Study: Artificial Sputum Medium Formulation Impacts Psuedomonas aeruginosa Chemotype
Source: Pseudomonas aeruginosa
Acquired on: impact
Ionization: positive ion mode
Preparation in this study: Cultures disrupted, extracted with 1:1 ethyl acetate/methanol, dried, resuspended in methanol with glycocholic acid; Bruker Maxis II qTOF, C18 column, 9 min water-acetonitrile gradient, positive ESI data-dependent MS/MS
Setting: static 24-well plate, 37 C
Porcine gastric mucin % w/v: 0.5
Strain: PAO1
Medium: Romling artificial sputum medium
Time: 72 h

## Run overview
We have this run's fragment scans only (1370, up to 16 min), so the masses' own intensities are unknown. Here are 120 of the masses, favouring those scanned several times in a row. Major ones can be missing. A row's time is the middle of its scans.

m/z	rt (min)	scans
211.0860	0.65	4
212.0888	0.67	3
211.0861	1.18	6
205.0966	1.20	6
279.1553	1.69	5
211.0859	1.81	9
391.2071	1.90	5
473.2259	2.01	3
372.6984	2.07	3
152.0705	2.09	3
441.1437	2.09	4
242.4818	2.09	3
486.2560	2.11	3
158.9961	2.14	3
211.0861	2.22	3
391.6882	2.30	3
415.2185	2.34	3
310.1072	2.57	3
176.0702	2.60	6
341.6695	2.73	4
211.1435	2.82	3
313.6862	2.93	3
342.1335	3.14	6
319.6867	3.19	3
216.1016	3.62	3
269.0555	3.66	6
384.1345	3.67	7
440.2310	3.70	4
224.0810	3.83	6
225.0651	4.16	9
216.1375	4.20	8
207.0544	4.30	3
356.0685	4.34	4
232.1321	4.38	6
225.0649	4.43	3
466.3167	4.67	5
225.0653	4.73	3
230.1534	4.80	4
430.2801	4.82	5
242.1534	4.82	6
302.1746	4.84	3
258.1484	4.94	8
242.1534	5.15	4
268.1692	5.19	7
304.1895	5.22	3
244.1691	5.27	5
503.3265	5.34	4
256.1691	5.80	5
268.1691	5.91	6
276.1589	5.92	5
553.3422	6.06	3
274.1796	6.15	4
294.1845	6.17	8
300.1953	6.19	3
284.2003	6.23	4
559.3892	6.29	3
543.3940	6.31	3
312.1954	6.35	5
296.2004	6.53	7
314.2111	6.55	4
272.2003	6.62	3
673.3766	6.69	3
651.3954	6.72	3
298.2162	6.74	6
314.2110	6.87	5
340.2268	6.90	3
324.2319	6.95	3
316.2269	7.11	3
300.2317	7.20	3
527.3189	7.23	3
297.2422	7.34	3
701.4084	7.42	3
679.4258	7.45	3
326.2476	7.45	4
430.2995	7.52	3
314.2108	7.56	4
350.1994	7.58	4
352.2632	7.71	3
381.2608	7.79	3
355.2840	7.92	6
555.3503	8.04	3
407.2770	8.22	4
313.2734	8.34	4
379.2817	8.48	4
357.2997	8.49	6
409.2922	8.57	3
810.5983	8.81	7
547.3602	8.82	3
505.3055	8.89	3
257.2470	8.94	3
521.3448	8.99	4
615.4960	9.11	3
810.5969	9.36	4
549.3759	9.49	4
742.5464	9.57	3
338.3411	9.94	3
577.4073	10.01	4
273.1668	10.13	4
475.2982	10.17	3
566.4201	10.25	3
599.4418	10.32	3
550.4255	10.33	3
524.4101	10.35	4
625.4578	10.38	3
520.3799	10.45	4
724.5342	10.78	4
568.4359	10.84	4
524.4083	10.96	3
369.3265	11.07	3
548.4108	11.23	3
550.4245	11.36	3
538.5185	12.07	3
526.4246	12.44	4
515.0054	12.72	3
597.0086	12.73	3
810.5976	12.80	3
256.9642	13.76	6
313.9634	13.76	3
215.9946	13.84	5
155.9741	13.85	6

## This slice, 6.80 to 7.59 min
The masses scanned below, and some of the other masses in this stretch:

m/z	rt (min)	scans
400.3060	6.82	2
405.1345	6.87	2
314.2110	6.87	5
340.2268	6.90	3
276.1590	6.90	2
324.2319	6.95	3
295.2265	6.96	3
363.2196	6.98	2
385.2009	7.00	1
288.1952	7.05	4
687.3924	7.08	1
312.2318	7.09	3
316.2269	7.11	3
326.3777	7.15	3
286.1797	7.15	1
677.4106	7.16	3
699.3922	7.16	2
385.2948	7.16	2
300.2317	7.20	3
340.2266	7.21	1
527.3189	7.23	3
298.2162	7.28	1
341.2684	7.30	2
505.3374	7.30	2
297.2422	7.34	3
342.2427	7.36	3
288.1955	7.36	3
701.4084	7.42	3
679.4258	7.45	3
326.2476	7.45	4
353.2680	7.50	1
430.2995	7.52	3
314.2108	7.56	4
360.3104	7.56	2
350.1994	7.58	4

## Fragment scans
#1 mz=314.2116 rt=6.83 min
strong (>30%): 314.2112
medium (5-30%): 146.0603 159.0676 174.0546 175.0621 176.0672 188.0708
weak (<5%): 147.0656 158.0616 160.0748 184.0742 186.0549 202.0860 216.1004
Level 3: related to the [M+H]+ ion of a known compound, CCCCCCCCC=CCc1[nH]c2ccccc2c(=O)c1C, with +O -CH2 (+1.9793 Da). Formula C20H27NO2, [M+H]+. The link is tentative.
Peak formulas, by exact mass:
- 314.2112 C20H28NO2+ (precursor)
- 216.1004 C13H14NO2+ loss of C7H14
- 202.0860 C12H12NO2+
- 188.0708 C11H10NO2+
- 186.0549 C11H8NO2+
- 175.0621 C10H9NO2+•
- 174.0546 C10H8NO2+
- 146.0603 C9H8NO+

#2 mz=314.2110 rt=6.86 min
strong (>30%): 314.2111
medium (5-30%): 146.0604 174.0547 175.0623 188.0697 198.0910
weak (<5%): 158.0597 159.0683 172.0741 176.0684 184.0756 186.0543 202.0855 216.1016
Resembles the [M+H]+ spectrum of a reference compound (CCCCCCCCC=CCc1[nH]c2ccccc2c(=O)c1C, m/z 312.2322); the precursor differs by +O -CH2. Ion C20H28NO2+, neutral C20H27NO2. Treat the relationship as a lead only.
Peak formulas, by exact mass:
- 314.2111 C20H28NO2+ (precursor)
- 216.1016 C13H14NO2+ loss of C7H14
- 202.0855 C12H12NO2+
- 198.0910 C13H12NO+
- 188.0697 C11H10NO2+
- 186.0543 C11H8NO2+
- 184.0756 C12H10NO+
- 175.0623 C10H9NO2+•
- 174.0547 C10H8NO2+
- 146.0604 C9H8NO+

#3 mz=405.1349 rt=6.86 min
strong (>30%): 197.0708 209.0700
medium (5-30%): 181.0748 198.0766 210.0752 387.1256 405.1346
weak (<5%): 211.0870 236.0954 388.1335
C21H23ClFN2O3+ fits the precursor's mass; [M+H]+ of C21H22ClFN2O3. Structure not assigned.
Peak formulas, by exact mass:
- 405.1346 C21H23ClFN2O3+ (precursor)
- 387.1256 C21H21ClFN2O2+ loss of H2O
- 209.0700 C13H9N2O+
- 181.0748 C12H9N2+

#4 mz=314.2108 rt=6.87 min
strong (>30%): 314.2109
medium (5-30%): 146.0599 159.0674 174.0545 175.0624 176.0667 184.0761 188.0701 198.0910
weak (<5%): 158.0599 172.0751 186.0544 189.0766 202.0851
Ion C20H28NO2+, likely [M+H]+ of C20H27NO2; structure open.
Peak formulas, by exact mass:
- 314.2109 C20H28NO2+ (precursor)
- 202.0851 C12H12NO2+
- 198.0910 C13H12NO+
- 188.0701 C11H10NO2+
- 186.0544 C11H8NO2+
- 184.0761 C12H10NO+
- 175.0624 C10H9NO2+•
- 174.0545 C10H8NO2+
- 172.0751 C11H10NO+
- 159.0674 C10H9NO+•
- 158.0599 C10H8NO+
- 146.0599 C9H8NO+
Structure candidates for C20H27NO2 [M+H]+, most likely first:
- CCCCCCCCCC=Cc1cc(=O)c2ccccc2n1O (in silico) (15%)
- something else (85%)

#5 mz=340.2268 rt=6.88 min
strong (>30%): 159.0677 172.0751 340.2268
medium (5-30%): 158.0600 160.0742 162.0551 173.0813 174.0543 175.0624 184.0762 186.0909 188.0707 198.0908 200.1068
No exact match. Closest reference: a known compound, CCCCCC=CCc1c(C)c(O)c2ccccc2[n+]1[O-] ([M+H]+ 286.1802), shifted by +54.0470 (+C4H6). So [M+H]+ of C22H29NO2. Treat the relationship as a lead only.
Peak formulas, by exact mass:
- 340.2268 C22H30NO2+ (precursor)
- 200.1068 C13H14NO+
- 198.0908 C13H12NO+
- 188.0707 C11H10NO2+
- 186.0909 C12H12NO+
- 184.0762 C12H10NO+
- 175.0624 C10H9NO2+•
- 174.0543 C10H8NO2+
- 172.0751 C11H10NO+
- 162.0551 C9H8NO2+
- 159.0677 C10H9NO+•
- 158.0600 C10H8NO+

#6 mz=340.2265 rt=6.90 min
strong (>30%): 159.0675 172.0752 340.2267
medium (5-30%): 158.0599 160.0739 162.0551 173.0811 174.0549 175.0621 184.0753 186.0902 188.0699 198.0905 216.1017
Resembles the [M+H]+ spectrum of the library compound (CCCCCC=CCc1c(C)c(O)c2ccccc2[n+]1[O-], m/z 286.1802); the precursor differs by +C4H6. Ion C22H30NO2+, neutral C22H29NO2. The scaffold is a hypothesis.
Peak formulas, by exact mass:
- 340.2267 C22H30NO2+ (precursor)
- 216.1017 C13H14NO2+
- 198.0905 C13H12NO+
- 188.0699 C11H10NO2+
- 186.0902 C12H12NO+
- 184.0753 C12H10NO+
- 175.0621 C10H9NO2+•
- 174.0549 C10H8NO2+
- 172.0752 C11H10NO+
- 162.0551 C9H8NO2+
- 159.0675 C10H9NO+•
- 158.0599 C10H8NO+

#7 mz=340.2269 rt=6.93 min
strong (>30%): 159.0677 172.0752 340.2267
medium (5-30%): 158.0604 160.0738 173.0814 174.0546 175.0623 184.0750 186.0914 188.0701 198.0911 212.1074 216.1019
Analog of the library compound (CCCCCC=CCc1c(C)c(O)c2ccccc2[n+]1[O-]); mass difference +54.0470, +C4H6. That gives C22H29NO2 ([M+H]+). The link is tentative.
Peak formulas, by exact mass:
- 340.2267 C22H30NO2+ (precursor)
- 216.1019 C13H14NO2+
- 212.1074 C14H14NO+
- 198.0911 C13H12NO+
- 188.0701 C11H10NO2+
- 186.0914 C12H12NO+
- 184.0750 C12H10NO+
- 175.0623 C10H9NO2+•
- 174.0546 C10H8NO2+
- 172.0752 C11H10NO+
- 159.0677 C10H9NO+•
- 158.0604 C10H8NO+

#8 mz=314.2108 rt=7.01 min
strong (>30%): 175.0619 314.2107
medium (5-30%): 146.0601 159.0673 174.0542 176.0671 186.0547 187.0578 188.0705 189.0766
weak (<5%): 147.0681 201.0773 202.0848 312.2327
Ion C20H28NO2+, likely [M+H]+ of C20H27NO2; structure open. Class: Quinolines and derivatives.
Peak formulas, by exact mass:
- 314.2107 C20H28NO2+ (precursor)
- 201.0773 C12H11NO2+•
- 188.0705 C11H10NO2+
- 186.0547 C11H8NO2+
- 175.0619 C10H9NO2+•
- 174.0542 C10H8NO2+
- 159.0673 C10H9NO+•
- 146.0601 C9H8NO+
Structure candidates for C20H27NO2 [M+H]+, most likely first:
- CCCCCCCCCC=Cc1cc(=O)c2ccccc2n1O (in silico) (15%)
- something else (85%)

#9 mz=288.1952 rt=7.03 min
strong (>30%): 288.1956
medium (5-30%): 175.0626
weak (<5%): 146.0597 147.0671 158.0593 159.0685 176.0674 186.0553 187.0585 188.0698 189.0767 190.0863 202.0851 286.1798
Level 3: related to the [M+H]+ ion of 2-heptyl-3-hydroxy-4(1H)-Quinolone, CCCCCCCc1[nH]c2ccccc2c(=O)c1O, with +C2H4 (+28.0313 Da). Likely C18H25NO2, observed as [M+H]+. The link is tentative.
Peak formulas, by exact mass:
- 288.1956 C18H26NO2+ (precursor)
- 202.0851 C12H12NO2+ loss of C6H14
- 190.0863 C11H12NO2+ loss of C7H14
- 188.0698 C11H10NO2+
- 175.0626 C10H9NO2+•
- 158.0593 C10H8NO+
- 147.0671 C9H9NO+•
- 146.0597 C9H8NO+

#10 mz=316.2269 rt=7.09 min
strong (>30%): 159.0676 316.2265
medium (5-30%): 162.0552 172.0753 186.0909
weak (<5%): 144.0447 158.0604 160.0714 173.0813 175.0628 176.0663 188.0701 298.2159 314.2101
Ion C20H30NO2+, likely [M+H]+ of C20H29NO2; structure open.
Peak formulas, by exact mass:
- 316.2265 C20H30NO2+ (precursor)
- 298.2159 C20H28NO+ loss of H2O
- 188.0701 C11H10NO2+
- 186.0909 C12H12NO+
- 175.0628 C10H9NO2+•
- 172.0753 C11H10NO+
- 162.0552 C9H8NO2+
- 159.0676 C10H9NO+•
- 158.0604 C10H8NO+
- 144.0447 C9H6NO+
Structure candidates for C20H29NO2 [M+H]+, most likely first:
- 1-hydroxy-2-undecylquinolin-4-one, CCCCCCCCCCCc1cc(=O)c2ccccc2n1O (47%)
- something else (53%)

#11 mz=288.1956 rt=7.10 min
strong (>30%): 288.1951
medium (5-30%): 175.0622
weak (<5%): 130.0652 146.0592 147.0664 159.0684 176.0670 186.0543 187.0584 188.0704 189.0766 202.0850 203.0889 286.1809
Ion formula C18H26NO2+; adduct and structure open. Class: Quinolines and derivatives.
Peak formulas, by exact mass:
- 288.1951 C18H26NO2+ (precursor)
- 202.0850 C12H12NO2+ loss of C6H14
- 188.0704 C11H10NO2+
- 175.0622 C10H9NO2+•
- 146.0592 C9H8NO+

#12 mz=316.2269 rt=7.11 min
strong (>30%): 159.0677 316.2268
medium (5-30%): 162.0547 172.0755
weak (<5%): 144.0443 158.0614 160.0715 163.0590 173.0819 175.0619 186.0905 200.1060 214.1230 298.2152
Ion C20H30NO2+, likely [M+H]+ of C20H29NO2; structure open.
Peak formulas, by exact mass:
- 316.2268 C20H30NO2+ (precursor)
- 298.2152 C20H28NO+ loss of H2O
- 200.1060 C13H14NO+
- 186.0905 C12H12NO+
- 172.0755 C11H10NO+
- 162.0547 C9H8NO2+
- 159.0677 C10H9NO+•
- 144.0443 C9H6NO+
Structure candidates for C20H29NO2 [M+H]+, most likely first:
- 1-hydroxy-2-undecylquinolin-4-one, CCCCCCCCCCCc1cc(=O)c2ccccc2n1O (47%)
- something else (53%)

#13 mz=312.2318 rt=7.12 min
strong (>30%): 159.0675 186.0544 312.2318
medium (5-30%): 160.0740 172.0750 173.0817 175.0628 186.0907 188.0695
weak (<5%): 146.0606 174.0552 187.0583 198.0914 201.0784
Ion C21H30NO+, likely [M+H]+ of C21H29NO; structure open.

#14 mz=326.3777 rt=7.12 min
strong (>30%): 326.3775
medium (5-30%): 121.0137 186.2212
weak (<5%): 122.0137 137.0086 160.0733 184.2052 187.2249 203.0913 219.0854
[M]+ of C22H48N; probably Didecyl-dimethylammonium, CCCCCCCCCC[N+](C)(C)CCCCCCCCCC or a near isomer. Class: Organonitrogen compounds. A better scan would help confirm this.
Peak formulas, by exact mass:
- 326.3775 C22H48N+ (precursor)
- 186.2212 C12H28N+
- 184.2052 C12H26N+
Structure candidates for C22H48N [M]+, most likely first:
- Didecyl-dimethylammonium, CCCCCCCCCC[N+](C)(C)CCCCCCCCCC (27%)
- something else (73%)

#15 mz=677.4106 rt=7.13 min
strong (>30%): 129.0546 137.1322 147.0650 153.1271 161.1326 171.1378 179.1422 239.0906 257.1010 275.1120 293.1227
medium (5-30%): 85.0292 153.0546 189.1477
Ion C34H61O13+, likely [M+H]+ of C34H60O13; structure open.
Peak formulas, by exact mass:
- 293.1227 C12H21O8+
- 275.1120 C12H19O7+
- 257.1010 C12H17O6+
- 239.0906 C12H15O5+
- 189.1477 C10H21O3+
- 179.1422 C12H19O+
- 171.1378 C10H19O2+
- 161.1326 C12H17+
- 153.1271 C10H17O+
- 153.0546 C8H9O3+
- 147.0650 C6H11O4+
- 137.1322 C10H17+
- 129.0546 C6H9O3+
- 85.0292 C4H5O2+
Structure candidates for C34H60O13 [M+H]+, most likely first:
- CCCCCCCC=CC(CC(=O)O)OC(=O)CC(CCCCCCC)OC1OC(C)C(O)C(O)C1OC1OC(C)C(O)C(O)C1O (in silico) (10%)
- CCCCCC=CCCC(CC(=O)OC(CCCCCCC)CC(=O)O)OC1OC(C)C(O)C(O)C1OC1OC(C)C(O)C(O)C1O (3%)
- something else (87%)

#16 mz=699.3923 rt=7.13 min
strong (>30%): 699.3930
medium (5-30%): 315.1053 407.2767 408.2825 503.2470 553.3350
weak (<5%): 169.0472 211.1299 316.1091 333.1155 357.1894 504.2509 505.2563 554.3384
Appears at about the same time as scan 15, and together they fit one molecule, C34H60O13, as [M+H]+ there and [M+Na]+ here. So this ion is probably C34H60NaO13+.
Peak formulas, by exact mass:
- 699.3930 C34H60NaO13+ (precursor)
- 333.1155 C12H22NaO9+
- 211.1299 C10H20NaO3+
Structure candidates for C34H60O13 [M+Na]+, most likely first:
- CCCCCCCC=CC(CC(=O)O)OC(=O)CC(CCCCCCC)OC1OC(C)C(O)C(O)C1OC1OC(C)C(O)C(O)C1O (in silico) (12%)
- something else (88%)

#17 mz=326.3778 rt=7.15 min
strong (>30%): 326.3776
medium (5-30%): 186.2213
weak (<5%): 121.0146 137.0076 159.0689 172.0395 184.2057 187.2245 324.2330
Ion formula C22H48N+; adduct and structure open. A better scan would help confirm this.
Peak formulas, by exact mass:
- 326.3776 C22H48N+ (precursor)
- 186.2213 C12H28N+
- 184.2057 C12H26N+

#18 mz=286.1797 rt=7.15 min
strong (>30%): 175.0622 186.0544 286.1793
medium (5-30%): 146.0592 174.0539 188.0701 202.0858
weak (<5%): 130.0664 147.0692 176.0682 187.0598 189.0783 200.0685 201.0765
Ion C18H24NO2+, likely [M+H]+ of C18H23NO2; structure open.
Peak formulas, by exact mass:
- 286.1793 C18H24NO2+ (precursor)
- 202.0858 C12H12NO2+ loss of C6H12
- 188.0701 C11H10NO2+ loss of C7H14
- 186.0544 C11H8NO2+
- 175.0622 C10H9NO2+•
- 174.0539 C10H8NO2+
- 146.0592 C9H8NO+

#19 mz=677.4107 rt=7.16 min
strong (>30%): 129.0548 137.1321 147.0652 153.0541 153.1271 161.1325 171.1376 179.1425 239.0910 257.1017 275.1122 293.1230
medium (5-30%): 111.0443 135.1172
Ion C34H61O13+, likely [M+H]+ of C34H60O13; structure open.
Peak formulas, by exact mass:
- 293.1230 C12H21O8+
- 275.1122 C12H19O7+
- 257.1017 C12H17O6+
- 239.0910 C12H15O5+
- 179.1425 C12H19O+
- 171.1376 C10H19O2+
- 161.1325 C12H17+
- 153.1271 C10H17O+
- 153.0541 C8H9O3+
- 147.0652 C6H11O4+
- 137.1321 C10H17+
- 135.1172 C10H15+
- 129.0548 C6H9O3+
- 111.0443 C6H7O2+
Structure candidates for C34H60O13 [M+H]+, most likely first:
- CCCCCCCC=CC(CC(=O)O)OC(=O)CC(CCCCCCC)OC1OC(C)C(O)C(O)C1OC1OC(C)C(O)C(O)C1O (in silico) (10%)
- CCCCCC=CCCC(CC(=O)OC(CCCCCCC)CC(=O)O)OC1OC(C)C(O)C(O)C1OC1OC(C)C(O)C(O)C1O (3%)
- something else (87%)

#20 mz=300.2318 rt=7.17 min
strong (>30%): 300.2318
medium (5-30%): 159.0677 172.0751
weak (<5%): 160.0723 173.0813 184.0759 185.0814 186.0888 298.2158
Tentatively 2-Undecyl-4(1H)-quinolinone, CCCCCCCCCCCc1cc(=O)c2ccccc2[nH]1 or a related isomer (C20H29NO, [M+H]+).
Peak formulas, by exact mass:
- 300.2318 C20H30NO+ (precursor)
- 172.0751 C11H10NO+
- 159.0677 C10H9NO+•

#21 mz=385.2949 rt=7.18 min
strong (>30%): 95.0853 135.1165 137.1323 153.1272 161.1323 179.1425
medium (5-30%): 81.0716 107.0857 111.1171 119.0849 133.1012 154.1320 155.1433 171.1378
Tentative composition C22H41O5+.
Peak formulas, by exact mass:
- 179.1425 C12H19O+
- 171.1378 C10H19O2+
- 161.1323 C12H17+
- 155.1433 C10H19O+
- 153.1272 C10H17O+
- 137.1323 C10H17+
- 135.1165 C10H15+
- 133.1012 C10H13+
- 119.0849 C9H11+
- 111.1171 C8H15+
- 107.0857 C8H11+
- 95.0853 C7H11+

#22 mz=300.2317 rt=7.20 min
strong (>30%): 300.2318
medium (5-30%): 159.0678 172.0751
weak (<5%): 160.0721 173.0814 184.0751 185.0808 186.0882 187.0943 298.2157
Tentatively 2-Undecyl-4(1H)-quinolinone, CCCCCCCCCCCc1cc(=O)c2ccccc2[nH]1 or a related isomer (C20H29NO, [M+H]+). Class: Quinolines and derivatives.
Peak formulas, by exact mass:
- 300.2318 C20H30NO+ (precursor)
- 172.0751 C11H10NO+
- 159.0678 C10H9NO+•

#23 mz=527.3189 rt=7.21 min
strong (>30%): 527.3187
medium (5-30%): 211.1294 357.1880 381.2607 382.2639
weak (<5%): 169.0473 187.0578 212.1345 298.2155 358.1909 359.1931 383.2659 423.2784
[M+Na]+ of C26H48O9; probably Rha-C10-C10, CCCCCCCC(CC(=O)O)OC(=O)CC(CCCCCCC)OC1OC(C)C(O)C(O)C1O or a near isomer.
Peak formulas, by exact mass:
- 527.3187 C26H48NaO9+ (precursor)
- 381.2607 C20H38NaO5+
- 357.1880 C16H30NaO7+
- 211.1294 C10H20NaO3+
- 187.0578 C6H12NaO5+
- 169.0473 C6H10NaO4+

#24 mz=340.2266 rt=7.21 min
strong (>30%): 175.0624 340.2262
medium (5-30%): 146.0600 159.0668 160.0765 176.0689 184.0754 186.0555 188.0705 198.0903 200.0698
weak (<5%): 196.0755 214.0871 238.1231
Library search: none. Ranked ion formulas (unconfirmed): C22H30NO2+, score 0.81. Top candidate: [M+H]+ of C22H29NO2. If C22H30NO2+: fragment formulas: 238.1231 C16H16NO+, 200.0698 C12H10NO2+, 198.0903 C13H12NO+, 196.0755 C13H10NO+, 188.0705 C11H10NO2+, 186.0555 C11H8NO2+, 184.0754 C12H10NO+, 146.0600 C9H8NO+.

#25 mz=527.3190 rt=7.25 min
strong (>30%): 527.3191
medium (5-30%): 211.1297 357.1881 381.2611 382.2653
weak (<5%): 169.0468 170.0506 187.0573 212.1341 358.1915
[M+Na]+ of C26H48O9; probably Rha-C10-C10, CCCCCCCC(CC(=O)O)OC(=O)CC(CCCCCCC)OC1OC(C)C(O)C(O)C1O or a near isomer.
Peak formulas, by exact mass:
- 527.3191 C26H48NaO9+ (precursor)
- 381.2611 C20H38NaO5+
- 357.1881 C16H30NaO7+
- 211.1297 C10H20NaO3+
- 187.0573 C6H12NaO5+
- 169.0468 C6H10NaO4+

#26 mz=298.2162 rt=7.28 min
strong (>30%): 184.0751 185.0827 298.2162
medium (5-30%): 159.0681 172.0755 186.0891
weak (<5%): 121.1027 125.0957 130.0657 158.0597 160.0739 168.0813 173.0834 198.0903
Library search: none. Ranked ion formulas (unconfirmed): C20H28NO+, score 0.89. Top candidate: [M+H]+ of C20H27NO. If C20H28NO+: peaks explained: 198.0903 C13H12NO+, 184.0751 C12H10NO+, 172.0755 C11H10NO+, 168.0813 C12H10N+, 158.0597 C10H8NO+, 125.0957 C8H13O+.

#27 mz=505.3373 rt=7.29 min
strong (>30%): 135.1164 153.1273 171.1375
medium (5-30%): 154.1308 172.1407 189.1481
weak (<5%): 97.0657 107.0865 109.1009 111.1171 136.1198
Comes out with scan 23, and the two masses fit one molecule, C26H48O9, as [M+Na]+ there and [M+H]+ here. [M+H]+ of Rha-C10-C10 (C26H48O9); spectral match. CCCCCCCC(CC(=O)O)OC(=O)CC(CCCCCCC)OC1OC(C)C(O)C(O)C1O No standard was run, so an isomer is possible.
Peak formulas, by exact mass:
- 189.1481 C10H21O3+
- 171.1375 C10H19O2+
- 153.1273 C10H17O+
- 135.1164 C10H15+
- 111.1171 C8H15+
- 109.1009 C8H13+

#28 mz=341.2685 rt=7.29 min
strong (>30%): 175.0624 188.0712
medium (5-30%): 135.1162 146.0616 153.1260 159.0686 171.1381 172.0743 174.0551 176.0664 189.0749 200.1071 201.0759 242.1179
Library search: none. No confident formula. Fragments with one fitting formula: 171.1381 C10H19O2+, 135.1162 C10H15+.

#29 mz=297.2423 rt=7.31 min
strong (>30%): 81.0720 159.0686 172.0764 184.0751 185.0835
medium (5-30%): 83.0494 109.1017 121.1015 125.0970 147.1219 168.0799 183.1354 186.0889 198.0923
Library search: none. No confident formula. Fragments with one fitting formula: 121.1015 C9H13+, 109.1017 C8H13+, 83.0494 C5H7O+.

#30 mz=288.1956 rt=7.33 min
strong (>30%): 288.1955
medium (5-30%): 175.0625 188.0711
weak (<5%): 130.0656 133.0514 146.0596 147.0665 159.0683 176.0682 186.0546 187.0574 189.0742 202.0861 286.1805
Ion formula C18H26NO2+; adduct and structure open. Class: Quinolines and derivatives.
Peak formulas, by exact mass:
- 288.1955 C18H26NO2+ (precursor)
- 202.0861 C12H12NO2+ loss of C6H14
- 188.0711 C11H10NO2+
- 175.0625 C10H9NO2+•
- 146.0596 C9H8NO+
- 130.0656 C9H8N+

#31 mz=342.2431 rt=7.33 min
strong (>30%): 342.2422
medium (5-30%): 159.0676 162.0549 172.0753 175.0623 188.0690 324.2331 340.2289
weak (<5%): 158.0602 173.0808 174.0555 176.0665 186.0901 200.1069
Level 3: related to the [M+H]+ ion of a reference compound, CCCCCC=CCc1c(C)c(O)c2ccccc2[n+]1[O-], with +C4H8 (+56.0626 Da). Ion C22H32NO2+, neutral C22H31NO2. The link is tentative.
Peak formulas, by exact mass:
- 342.2422 C22H32NO2+ (precursor)
- 324.2331 C22H30NO+ loss of H2O
- 200.1069 C13H14NO+
- 186.0901 C12H12NO+
- 175.0623 C10H9NO2+•
- 174.0555 C10H8NO2+
- 172.0753 C11H10NO+
- 162.0549 C9H8NO2+
- 159.0676 C10H9NO+•
- 158.0602 C10H8NO+

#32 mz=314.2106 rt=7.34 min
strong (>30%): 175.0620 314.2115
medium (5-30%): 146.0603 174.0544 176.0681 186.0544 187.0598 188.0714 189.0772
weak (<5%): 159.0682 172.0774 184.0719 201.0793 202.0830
Ion C20H28NO2+, likely [M+H]+ of C20H27NO2; structure open.
Peak formulas, by exact mass:
- 314.2115 C20H28NO2+ (precursor)
- 186.0544 C11H8NO2+
- 175.0620 C10H9NO2+•
- 174.0544 C10H8NO2+
- 146.0603 C9H8NO+
Structure candidates for C20H27NO2 [M+H]+, most likely first:
- CCCCCCCCCC=Cc1cc(=O)c2ccccc2n1O (in silico) (15%)
- something else (85%)

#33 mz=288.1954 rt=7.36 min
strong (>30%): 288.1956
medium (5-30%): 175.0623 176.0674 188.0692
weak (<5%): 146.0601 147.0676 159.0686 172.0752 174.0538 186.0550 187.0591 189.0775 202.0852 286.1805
Ion formula C18H26NO2+; adduct and structure open. Class: Quinolines and derivatives.
Peak formulas, by exact mass:
- 288.1956 C18H26NO2+ (precursor)
- 202.0852 C12H12NO2+ loss of C6H14
- 175.0623 C10H9NO2+•
- 174.0538 C10H8NO2+
- 146.0601 C9H8NO+

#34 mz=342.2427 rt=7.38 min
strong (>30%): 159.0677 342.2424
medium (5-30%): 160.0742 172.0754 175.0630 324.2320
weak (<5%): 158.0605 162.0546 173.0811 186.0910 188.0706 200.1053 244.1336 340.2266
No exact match. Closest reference: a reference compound, CCCCCC=CCc1c(C)c(O)c2ccccc2[n+]1[O-] ([M+H]+ 286.1802), shifted by +56.0626 (+C4H8). So [M+H]+ of C22H31NO2. The formula is firmer than the structure.
Peak formulas, by exact mass:
- 342.2424 C22H32NO2+ (precursor)
- 324.2320 C22H30NO+ loss of H2O
- 244.1336 C15H18NO2+ loss of C7H14
- 188.0706 C11H10NO2+
- 186.0910 C12H12NO+
- 175.0630 C10H9NO2+•
- 172.0754 C11H10NO+
- 162.0546 C9H8NO2+
- 159.0677 C10H9NO+•
- 158.0605 C10H8NO+

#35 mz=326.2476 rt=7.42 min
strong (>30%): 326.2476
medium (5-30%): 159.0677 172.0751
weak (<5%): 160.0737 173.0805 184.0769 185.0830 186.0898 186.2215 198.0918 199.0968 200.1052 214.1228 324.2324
Ion C22H32NO+, likely [M+H]+ of C22H31NO; structure open.
Peak formulas, by exact mass:
- 326.2476 C22H32NO+ (precursor)
- 198.0918 C13H12NO+
- 172.0751 C11H10NO+
- 159.0677 C10H9NO+•

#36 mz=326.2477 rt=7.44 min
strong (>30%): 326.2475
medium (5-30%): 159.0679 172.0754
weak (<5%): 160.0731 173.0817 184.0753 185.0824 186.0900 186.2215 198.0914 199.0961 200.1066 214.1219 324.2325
Ion C22H32NO+, likely [M+H]+ of C22H31NO; structure open. Class: Quinolines and derivatives.
Peak formulas, by exact mass:
- 326.2475 C22H32NO+ (precursor)
- 214.1219 C14H16NO+
- 200.1066 C13H14NO+
- 198.0914 C13H12NO+
- 184.0753 C12H10NO+
- 172.0754 C11H10NO+
- 159.0679 C10H9NO+•

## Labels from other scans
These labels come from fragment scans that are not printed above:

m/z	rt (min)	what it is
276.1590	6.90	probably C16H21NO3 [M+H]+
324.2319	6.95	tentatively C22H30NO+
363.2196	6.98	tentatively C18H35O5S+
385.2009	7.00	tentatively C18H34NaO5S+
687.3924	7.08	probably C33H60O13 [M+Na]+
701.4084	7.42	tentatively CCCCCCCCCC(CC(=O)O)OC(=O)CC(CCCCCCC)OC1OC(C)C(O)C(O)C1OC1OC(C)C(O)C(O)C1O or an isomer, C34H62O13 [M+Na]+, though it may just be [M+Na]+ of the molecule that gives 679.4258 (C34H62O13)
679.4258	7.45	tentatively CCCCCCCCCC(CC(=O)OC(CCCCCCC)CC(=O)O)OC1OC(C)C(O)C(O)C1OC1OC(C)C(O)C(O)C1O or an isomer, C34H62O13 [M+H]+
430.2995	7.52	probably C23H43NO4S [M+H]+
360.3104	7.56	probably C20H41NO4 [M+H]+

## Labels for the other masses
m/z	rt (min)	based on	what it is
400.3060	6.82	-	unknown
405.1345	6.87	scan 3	probably C21H22ClFN2O3 [M+H]+
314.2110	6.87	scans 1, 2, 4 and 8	probably C20H27NO2 [M+H]+
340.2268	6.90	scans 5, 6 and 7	probably C22H29NO2 [M+H]+
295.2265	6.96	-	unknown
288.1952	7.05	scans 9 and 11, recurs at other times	probably C18H25NO2 [M+H]+ (perhaps background, or a peak's tail)
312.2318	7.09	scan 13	probably C21H29NO [M+H]+
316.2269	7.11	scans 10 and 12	probably C20H29NO2 [M+H]+
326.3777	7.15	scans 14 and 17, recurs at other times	likely Didecyl-dimethylammonium or an isomer, C22H48N [M]+, usually a lab contaminant (perhaps background, or a peak's tail)
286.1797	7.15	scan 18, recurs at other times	probably C18H23NO2 [M+H]+ (perhaps background, or a peak's tail)
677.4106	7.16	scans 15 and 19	probably C34H60O13 [M+H]+
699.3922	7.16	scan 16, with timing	probably [M+Na]+ of the molecule that gives 677.4106 (C34H60O13)
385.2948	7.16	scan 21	tentatively C22H41O5+
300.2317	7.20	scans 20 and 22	tentatively 2-Undecyl-4(1H)-quinolinone or an isomer, C20H29NO [M+H]+
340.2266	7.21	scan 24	unknown
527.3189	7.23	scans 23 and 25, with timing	probably [M+Na]+ of the molecule that gives 505.3374 (putatively Rha-C10-C10 or an isomer)
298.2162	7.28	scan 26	unknown
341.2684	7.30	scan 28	unknown
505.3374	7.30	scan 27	putatively Rha-C10-C10 or an isomer, C26H48O9 [M+H]+
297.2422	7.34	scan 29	unknown
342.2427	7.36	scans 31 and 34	probably C22H31NO2 [M+H]+
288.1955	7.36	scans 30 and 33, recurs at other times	C18H26NO2+ (perhaps background, or a peak's tail)
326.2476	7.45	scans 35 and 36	probably C22H31NO [M+H]+
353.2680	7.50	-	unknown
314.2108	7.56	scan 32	probably C20H27NO2 [M+H]+
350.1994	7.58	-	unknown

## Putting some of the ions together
- At 7.16 min, 2 masses probably come from one molecule, C34H60O13: 677.4106 [M+H]+ and 699.3922 [M+Na]+.
- At 7.30 min, 2 masses probably come from one molecule, putatively Rha-C10-C10 or an isomer (C26H48O9): 505.3374 [M+H]+ and 527.3189 [M+Na]+.